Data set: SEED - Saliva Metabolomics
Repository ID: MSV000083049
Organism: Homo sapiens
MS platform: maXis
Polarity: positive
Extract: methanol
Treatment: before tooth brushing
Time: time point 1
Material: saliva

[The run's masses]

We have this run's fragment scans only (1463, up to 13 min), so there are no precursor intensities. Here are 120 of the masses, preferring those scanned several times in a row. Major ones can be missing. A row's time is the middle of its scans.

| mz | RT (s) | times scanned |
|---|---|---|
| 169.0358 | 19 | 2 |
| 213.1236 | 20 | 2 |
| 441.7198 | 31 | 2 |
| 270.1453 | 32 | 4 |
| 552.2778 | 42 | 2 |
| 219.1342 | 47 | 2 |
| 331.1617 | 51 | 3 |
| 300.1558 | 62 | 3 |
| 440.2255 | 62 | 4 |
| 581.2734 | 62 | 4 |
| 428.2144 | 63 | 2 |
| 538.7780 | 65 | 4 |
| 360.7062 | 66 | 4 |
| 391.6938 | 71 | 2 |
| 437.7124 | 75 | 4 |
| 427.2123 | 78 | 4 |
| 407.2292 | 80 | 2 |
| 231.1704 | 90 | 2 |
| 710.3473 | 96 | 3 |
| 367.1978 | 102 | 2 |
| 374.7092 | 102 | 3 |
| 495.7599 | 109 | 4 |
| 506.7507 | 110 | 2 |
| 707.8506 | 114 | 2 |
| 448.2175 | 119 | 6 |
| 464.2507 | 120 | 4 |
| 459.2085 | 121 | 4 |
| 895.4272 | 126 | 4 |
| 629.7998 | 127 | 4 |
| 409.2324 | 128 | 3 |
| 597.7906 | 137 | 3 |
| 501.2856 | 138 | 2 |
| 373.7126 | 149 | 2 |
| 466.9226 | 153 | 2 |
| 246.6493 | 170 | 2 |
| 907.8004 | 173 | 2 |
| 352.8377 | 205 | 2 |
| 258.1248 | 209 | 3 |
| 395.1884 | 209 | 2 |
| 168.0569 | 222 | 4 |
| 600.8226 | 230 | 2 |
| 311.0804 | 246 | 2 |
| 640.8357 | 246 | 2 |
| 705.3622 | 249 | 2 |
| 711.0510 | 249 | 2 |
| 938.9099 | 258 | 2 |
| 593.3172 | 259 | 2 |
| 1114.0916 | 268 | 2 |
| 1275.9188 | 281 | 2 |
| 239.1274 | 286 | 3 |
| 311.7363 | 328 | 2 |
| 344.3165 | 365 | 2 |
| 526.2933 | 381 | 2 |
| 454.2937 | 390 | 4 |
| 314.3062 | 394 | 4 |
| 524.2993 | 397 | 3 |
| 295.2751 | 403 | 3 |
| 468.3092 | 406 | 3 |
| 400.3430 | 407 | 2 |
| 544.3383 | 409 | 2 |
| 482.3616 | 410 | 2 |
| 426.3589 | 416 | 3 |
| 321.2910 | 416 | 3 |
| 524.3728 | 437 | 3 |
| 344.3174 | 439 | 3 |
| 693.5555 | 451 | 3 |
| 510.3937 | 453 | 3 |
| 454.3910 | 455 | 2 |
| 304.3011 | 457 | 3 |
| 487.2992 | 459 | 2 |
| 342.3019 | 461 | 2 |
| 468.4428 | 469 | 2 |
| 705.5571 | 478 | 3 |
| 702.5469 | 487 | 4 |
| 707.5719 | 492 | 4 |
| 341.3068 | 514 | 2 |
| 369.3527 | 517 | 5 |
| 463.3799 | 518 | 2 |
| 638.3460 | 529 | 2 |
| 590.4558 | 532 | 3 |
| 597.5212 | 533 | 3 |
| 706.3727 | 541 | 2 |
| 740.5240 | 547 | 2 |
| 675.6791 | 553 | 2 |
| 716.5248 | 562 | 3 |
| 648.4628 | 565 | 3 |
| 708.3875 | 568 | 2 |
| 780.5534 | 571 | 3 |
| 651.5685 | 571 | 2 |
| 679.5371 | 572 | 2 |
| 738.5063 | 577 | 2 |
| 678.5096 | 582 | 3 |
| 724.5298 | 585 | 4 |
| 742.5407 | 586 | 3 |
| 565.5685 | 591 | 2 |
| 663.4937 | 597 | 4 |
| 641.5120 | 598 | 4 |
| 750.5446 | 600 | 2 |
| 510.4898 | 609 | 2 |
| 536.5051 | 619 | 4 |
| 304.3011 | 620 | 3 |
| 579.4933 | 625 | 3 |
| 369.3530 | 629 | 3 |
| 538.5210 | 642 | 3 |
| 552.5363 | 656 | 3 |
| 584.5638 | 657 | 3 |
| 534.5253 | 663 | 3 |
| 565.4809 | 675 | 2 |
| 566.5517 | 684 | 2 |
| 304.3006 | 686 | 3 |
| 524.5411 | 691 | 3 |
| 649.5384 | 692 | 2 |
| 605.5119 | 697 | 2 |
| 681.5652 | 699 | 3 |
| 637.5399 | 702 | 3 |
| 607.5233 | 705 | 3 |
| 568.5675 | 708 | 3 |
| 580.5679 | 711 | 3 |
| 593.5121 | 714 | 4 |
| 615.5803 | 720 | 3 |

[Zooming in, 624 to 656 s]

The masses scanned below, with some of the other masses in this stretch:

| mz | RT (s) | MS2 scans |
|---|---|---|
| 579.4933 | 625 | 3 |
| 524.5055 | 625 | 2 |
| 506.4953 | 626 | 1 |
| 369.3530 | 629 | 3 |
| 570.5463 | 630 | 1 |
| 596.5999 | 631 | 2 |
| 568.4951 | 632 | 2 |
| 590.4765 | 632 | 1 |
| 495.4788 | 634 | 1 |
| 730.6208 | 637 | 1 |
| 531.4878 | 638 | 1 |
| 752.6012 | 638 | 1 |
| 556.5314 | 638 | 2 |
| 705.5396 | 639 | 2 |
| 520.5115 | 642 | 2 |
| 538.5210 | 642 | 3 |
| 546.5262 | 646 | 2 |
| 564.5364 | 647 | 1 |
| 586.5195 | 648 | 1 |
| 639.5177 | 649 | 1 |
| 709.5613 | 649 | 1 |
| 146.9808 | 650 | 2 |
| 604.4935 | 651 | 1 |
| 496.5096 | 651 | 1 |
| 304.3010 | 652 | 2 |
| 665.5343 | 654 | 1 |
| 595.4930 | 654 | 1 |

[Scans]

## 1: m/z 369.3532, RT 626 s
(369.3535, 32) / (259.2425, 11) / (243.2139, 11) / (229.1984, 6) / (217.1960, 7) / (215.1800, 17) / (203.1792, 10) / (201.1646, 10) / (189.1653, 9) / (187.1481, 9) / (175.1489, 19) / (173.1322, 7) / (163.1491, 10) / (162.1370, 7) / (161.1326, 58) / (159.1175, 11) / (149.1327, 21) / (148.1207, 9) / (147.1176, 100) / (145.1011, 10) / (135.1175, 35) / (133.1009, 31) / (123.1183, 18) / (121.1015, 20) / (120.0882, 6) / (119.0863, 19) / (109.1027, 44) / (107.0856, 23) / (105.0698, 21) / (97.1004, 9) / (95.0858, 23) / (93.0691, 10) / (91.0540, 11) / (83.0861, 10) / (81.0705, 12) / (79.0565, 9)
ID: Ion formula C27H45+; adduct and structure open. Possibly formed in the source. (p = 1.00).
Assigned peaks: 369.3535 = precursor; 259.2425 = C19H31+; 217.1960 = C16H25+; 215.1800 = C16H23+; 203.1792 = C15H23+; 201.1646 = C15H21+; 189.1653 = C14H21+; 187.1481 = C14H19+; 175.1489 = C13H19+; 173.1322 = C13H17+; 163.1491 = C12H19+; 161.1326 = C12H17+; 159.1175 = C12H15+; 149.1327 = C11H17+; 147.1176 = C11H15+; 145.1011 = C11H13+; 135.1175 = C10H15+; 133.1009 = C10H13+; 121.1015 = C9H13+; 119.0863 = C9H11+; 107.0856 = C8H11+; 105.0698 = C8H9+; 95.0858 = C7H11+; 91.0540 = C7H7+; 83.0861 = C6H11+; 81.0705 = C6H9+

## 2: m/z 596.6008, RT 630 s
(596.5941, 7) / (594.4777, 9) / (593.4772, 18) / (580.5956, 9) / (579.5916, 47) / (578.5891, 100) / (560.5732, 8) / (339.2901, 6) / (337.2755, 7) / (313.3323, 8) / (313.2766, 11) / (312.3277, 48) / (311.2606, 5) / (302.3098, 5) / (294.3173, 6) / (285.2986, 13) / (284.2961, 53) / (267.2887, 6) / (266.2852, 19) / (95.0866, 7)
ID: Tentatively the lipid Cer 38:0;O2 (C38H77NO3, [M+H]+). (p = 0.60).
Assigned peaks: 596.5941 = precursor; 578.5891 = C38H76NO2+; 312.3277 = C20H42NO+; 294.3173 = C20H40N+; 284.2961 = C18H38NO+; 266.2852 = C18H36N+; 95.0866 = C7H11+

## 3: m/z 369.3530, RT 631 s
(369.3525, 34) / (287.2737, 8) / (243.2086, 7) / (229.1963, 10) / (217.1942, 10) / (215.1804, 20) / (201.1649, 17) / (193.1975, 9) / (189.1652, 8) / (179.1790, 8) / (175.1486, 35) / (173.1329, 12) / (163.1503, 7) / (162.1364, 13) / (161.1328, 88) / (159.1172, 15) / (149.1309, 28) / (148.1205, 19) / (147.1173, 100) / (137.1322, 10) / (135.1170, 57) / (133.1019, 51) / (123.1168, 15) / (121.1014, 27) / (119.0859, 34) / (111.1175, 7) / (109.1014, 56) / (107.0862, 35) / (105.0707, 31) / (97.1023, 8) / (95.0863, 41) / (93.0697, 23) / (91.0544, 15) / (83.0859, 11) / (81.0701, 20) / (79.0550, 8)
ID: Ion formula C27H45+; adduct and structure open. (p = 1.00). Likely class: Steroids and steroid derivatives. Possibly formed in the source.
Assigned peaks: 369.3525 = precursor; 287.2737 = C21H35+; 229.1963 = C17H25+; 215.1804 = C16H23+; 201.1649 = C15H21+; 189.1652 = C14H21+; 179.1790 = C13H23+; 175.1486 = C13H19+; 173.1329 = C13H17+; 161.1328 = C12H17+; 159.1172 = C12H15+; 147.1173 = C11H15+; 137.1322 = C10H17+; 135.1170 = C10H15+; 133.1019 = C10H13+; 123.1168 = C9H15+; 121.1014 = C9H13+; 119.0859 = C9H11+; 111.1175 = C8H15+; 109.1014 = C8H13+; 107.0862 = C8H11+; 105.0707 = C8H9+; 97.1023 = C7H13+; 95.0863 = C7H11+; 93.0697 = C7H9+; 91.0544 = C7H7+; 83.0859 = C6H11+; 81.0701 = C6H9+; 79.0550 = C6H7+

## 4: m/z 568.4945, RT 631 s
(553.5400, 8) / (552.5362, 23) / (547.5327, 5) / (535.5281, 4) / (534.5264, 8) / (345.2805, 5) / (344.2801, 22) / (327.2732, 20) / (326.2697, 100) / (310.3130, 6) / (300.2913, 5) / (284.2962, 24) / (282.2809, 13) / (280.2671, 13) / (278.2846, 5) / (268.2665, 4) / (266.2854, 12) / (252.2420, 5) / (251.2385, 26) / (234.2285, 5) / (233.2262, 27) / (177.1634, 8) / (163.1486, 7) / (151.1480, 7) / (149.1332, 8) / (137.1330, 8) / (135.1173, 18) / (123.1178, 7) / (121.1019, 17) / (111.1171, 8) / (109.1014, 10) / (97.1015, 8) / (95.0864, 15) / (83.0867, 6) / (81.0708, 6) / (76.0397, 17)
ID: Tentatively CC(C)CCCCCCCCCCCC(=O)OC(CCCCCCCCCCCC(C)C)CC(=O)NCC(=O)O or a related isomer (C34H65NO5, [M+H]+). (p = 0.52). Likely class: Carboxylic acids and derivatives.
Chance of each structure for C34H65NO5 [M+H]+: CC(C)CCCCCCCCCCCC(=O)OC(CCCCCCCCCCCC(C)C)CC(=O)NCC(=O)O 0.41; something else 0.59
Assigned peaks: 344.2801 = C19H38NO4+; 326.2697 = C19H36NO3+; 300.2913 = C18H38NO2+; 284.2962 = C18H38NO+; 282.2809 = C18H36NO+; 278.2846 = C19H36N+; 266.2854 = C18H36N+; 251.2385 = C17H31O+; 233.2262 = C17H29+; 177.1634 = C13H21+; 163.1486 = C12H19+; 151.1480 = C11H19+; 149.1332 = C11H17+; 137.1330 = C10H17+; 135.1173 = C10H15+; 123.1178 = C9H15+; 121.1019 = C9H13+; 111.1171 = C8H15+; 109.1014 = C8H13+; 97.1015 = C7H13+; 95.0864 = C7H11+; 83.0867 = C6H11+; 81.0708 = C6H9+; 76.0397 = C2H6NO2+

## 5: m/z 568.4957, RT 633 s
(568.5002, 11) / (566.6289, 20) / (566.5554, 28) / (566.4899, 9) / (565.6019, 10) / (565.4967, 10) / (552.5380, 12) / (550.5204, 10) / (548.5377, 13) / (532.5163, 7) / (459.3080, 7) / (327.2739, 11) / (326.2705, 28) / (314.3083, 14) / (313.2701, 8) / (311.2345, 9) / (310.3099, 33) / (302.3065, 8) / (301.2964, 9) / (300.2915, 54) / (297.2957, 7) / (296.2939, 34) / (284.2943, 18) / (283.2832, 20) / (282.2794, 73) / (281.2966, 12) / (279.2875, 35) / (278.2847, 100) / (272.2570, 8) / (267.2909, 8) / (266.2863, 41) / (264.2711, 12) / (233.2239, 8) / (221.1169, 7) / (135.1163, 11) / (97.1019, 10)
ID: Tentative composition C34H66NO5+. (p = 0.84).
Assigned peaks: 568.5002 = precursor; 326.2705 = C19H36NO3+; 310.3099 = C20H40NO+; 302.3065 = C18H40NO2+; 300.2915 = C18H38NO2+; 284.2943 = C18H38NO+; 282.2794 = C18H36NO+; 278.2847 = C19H36N+; 266.2863 = C18H36N+; 221.1169 = C13H17O3+; 135.1163 = C10H15+; 97.1019 = C7H13+

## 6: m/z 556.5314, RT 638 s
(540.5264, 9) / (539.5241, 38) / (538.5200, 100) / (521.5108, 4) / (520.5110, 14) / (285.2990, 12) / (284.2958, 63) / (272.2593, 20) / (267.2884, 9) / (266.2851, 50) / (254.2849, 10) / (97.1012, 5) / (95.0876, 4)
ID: Probably Cer 34:0;O3, C34H69NO4, as [M+H]+. (p = 0.86).
Assigned peaks: 538.5200 = C34H68NO3+; 520.5110 = C34H66NO2+; 284.2958 = C18H38NO+; 272.2593 = C16H34NO2+; 266.2851 = C18H36N+; 254.2849 = C17H36N+; 97.1012 = C7H13+

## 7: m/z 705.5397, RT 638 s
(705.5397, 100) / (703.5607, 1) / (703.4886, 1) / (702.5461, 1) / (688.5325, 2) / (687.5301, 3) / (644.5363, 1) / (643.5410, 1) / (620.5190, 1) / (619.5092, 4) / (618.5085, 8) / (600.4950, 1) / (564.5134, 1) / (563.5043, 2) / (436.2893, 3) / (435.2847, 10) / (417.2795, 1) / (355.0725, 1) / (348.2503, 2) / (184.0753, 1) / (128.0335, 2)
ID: Ion formula C39H74N2NaO7+; adduct and structure open. (p = 0.99). Likely class: Carboxylic acids and derivatives.
Assigned peaks: 705.5397 = precursor; 687.5301 = C39H72N2NaO6+; 643.5410 = C38H72N2NaO4+; 600.4950 = C36H67NNaO4+; 564.5134 = C37H67NNaO+; 435.2847 = C22H40N2NaO5+; 348.2503 = C19H35NNaO3+; 184.0753 = C12H10NO+

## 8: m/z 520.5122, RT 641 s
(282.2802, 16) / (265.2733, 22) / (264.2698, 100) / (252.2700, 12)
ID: Fragments are those of a ceramide. Mass fits Cer 18:1;O2/16:0, C34H67NO3, as [M+H-H2O]+.
Assigned peaks: 282.2802 = C18H36NO+; 264.2698 = C18H34N+; 252.2700 = C17H34N+

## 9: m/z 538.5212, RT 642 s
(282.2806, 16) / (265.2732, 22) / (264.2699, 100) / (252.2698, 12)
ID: Elutes with scan 8, and together they fit one molecule, C34H67NO3, as [M+H-H2O]+ there and [M+H]+ here. ceramide; Cer 18:1;O2/16:0; C34H67NO3; [M+H]+.
Assigned peaks: 282.2806 = C18H36NO+; 264.2699 = C18H34N+; 252.2698 = C17H34N+

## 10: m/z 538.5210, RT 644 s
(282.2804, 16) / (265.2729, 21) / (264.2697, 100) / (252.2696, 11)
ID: Appears at about the same time as scan 8, and together they fit one molecule, C34H67NO3, as [M+H-H2O]+ there and [M+H]+ here. Level 3: Cer 18:1;O2/16:0 | C34H67NO3 | [M+H]+.
Assigned peaks: 282.2804 = C18H36NO+; 264.2697 = C18H34N+; 252.2696 = C17H34N+

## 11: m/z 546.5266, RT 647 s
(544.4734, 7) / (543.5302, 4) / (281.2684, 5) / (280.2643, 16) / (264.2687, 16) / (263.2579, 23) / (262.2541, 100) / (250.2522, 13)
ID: Tentatively the lipid Cer 36:2;O2 (C36H69NO3, [M+H-H2O]+). Another ion of the same compound would help confirm this. (p = 0.56).
Assigned peaks: 280.2643 = C18H34NO+; 264.2687 = C18H34N+; 262.2541 = C18H32N+

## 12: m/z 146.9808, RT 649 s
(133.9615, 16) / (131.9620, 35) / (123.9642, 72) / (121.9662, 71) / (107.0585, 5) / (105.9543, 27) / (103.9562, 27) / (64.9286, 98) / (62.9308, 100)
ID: Likely inorganic or metal-containing ion. (p = 0.80)

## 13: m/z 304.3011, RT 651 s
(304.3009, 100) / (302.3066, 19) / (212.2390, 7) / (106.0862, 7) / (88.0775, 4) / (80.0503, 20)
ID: Ion formula C21H38N+; adduct and structure open.

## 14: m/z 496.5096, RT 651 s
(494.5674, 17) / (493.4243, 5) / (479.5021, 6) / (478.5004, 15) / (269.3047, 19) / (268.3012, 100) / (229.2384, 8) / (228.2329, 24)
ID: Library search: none. Formula candidates: C32H66NO2+, score 0.90. If right, neutral C32H65NO2, [M+H]+. Assuming C32H66NO2+: peaks explained: 478.5004 C32H64NO+, 268.3012 C18H38N+, 228.2329 C14H30NO+. Mass differences fit H2O to 478.5004.

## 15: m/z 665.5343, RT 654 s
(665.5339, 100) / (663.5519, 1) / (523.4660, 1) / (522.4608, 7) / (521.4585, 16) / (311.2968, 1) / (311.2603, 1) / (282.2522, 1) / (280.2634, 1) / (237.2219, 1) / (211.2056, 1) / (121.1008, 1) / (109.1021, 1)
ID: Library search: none. Formula: undetermined. Small ions: 121.1008 C9H13+, 109.1021 C8H13+.

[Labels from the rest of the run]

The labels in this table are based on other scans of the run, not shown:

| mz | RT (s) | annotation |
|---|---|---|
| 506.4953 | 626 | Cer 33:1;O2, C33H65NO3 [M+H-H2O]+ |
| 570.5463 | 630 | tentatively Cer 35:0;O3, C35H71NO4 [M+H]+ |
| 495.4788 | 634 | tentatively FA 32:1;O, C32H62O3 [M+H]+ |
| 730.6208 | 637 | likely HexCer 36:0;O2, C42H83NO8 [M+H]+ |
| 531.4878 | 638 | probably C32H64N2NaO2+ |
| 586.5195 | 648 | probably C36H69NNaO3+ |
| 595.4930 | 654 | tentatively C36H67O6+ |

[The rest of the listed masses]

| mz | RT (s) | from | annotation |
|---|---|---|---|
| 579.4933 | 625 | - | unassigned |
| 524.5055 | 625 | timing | probably [M+H]+ of the molecule that gives 506.4953 (Cer 33:1;O2) |
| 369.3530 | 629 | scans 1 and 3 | C27H45+ |
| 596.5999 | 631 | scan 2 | tentatively Cer 38:0;O2, C38H77NO3 [M+H]+ |
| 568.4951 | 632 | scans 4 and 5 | tentatively CC(C)CCCCCCCCCCCC(=O)OC(CCCCCCCCCCCC(C)C)CC(=O)NCC(=O)O or an isomer, C34H65NO5 [M+H]+ |
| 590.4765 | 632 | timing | probably [M+Na]+ of the molecule that gives 568.4951 (C34H65NO5) |
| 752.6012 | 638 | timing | probably [M+Na]+ of the molecule that gives 730.6208 (likely HexCer 36:0;O2) |
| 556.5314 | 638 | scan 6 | likely Cer 34:0;O3, C34H69NO4 [M+H]+ |
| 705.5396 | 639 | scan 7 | C39H74N2NaO7+ |
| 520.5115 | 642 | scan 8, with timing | probably [M+H-H2O]+ of the molecule that gives 538.5210 (Cer 18:1;O2/16:0) |
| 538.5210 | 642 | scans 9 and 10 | Cer 18:1;O2/16:0, C34H67NO3 [M+H]+ |
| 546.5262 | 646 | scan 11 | tentatively Cer 36:2;O2, C36H69NO3 [M+H-H2O]+ |
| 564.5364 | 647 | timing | probably [M+H]+ of the molecule that gives 546.5262 (tentatively Cer 36:2;O2) |
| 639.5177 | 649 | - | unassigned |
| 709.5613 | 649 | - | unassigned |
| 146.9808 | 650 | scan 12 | probably an inorganic or metal-containing ion |
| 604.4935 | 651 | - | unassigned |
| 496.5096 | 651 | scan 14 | unassigned |
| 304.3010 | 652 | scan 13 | probably C21H38N+ |
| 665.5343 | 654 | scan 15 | unassigned |

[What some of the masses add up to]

- At 626 s, 2 masses probably come from one molecule, Cer 33:1;O2 (C33H65NO3): 506.4953 [M+H-H2O]+ and 524.5055 [M+H]+.
- At 632 s, 2 masses probably come from one molecule, tentatively CC(C)CCCCCCCCCCCC(=O)OC(CCCCCCCCCCCC(C)C)CC(=O)NCC(=O)O or an isomer (C34H65NO5): 568.4951 [M+H]+ and 590.4765 [M+Na]+.
- At 637 s, 2 masses probably come from one molecule, likely HexCer 36:0;O2 (C42H83NO8): 730.6208 [M+H]+ and 752.6012 [M+Na]+.
- At 642 s, 2 masses probably come from one molecule, Cer 18:1;O2/16:0 (C34H67NO3): 538.5210 [M+H]+ and 520.5115 [M+H-H2O]+.
- At 646 s, 2 masses probably come from one molecule, tentatively Cer 36:2;O2 (C36H69NO3): 546.5262 [M+H-H2O]+ and 564.5364 [M+H]+.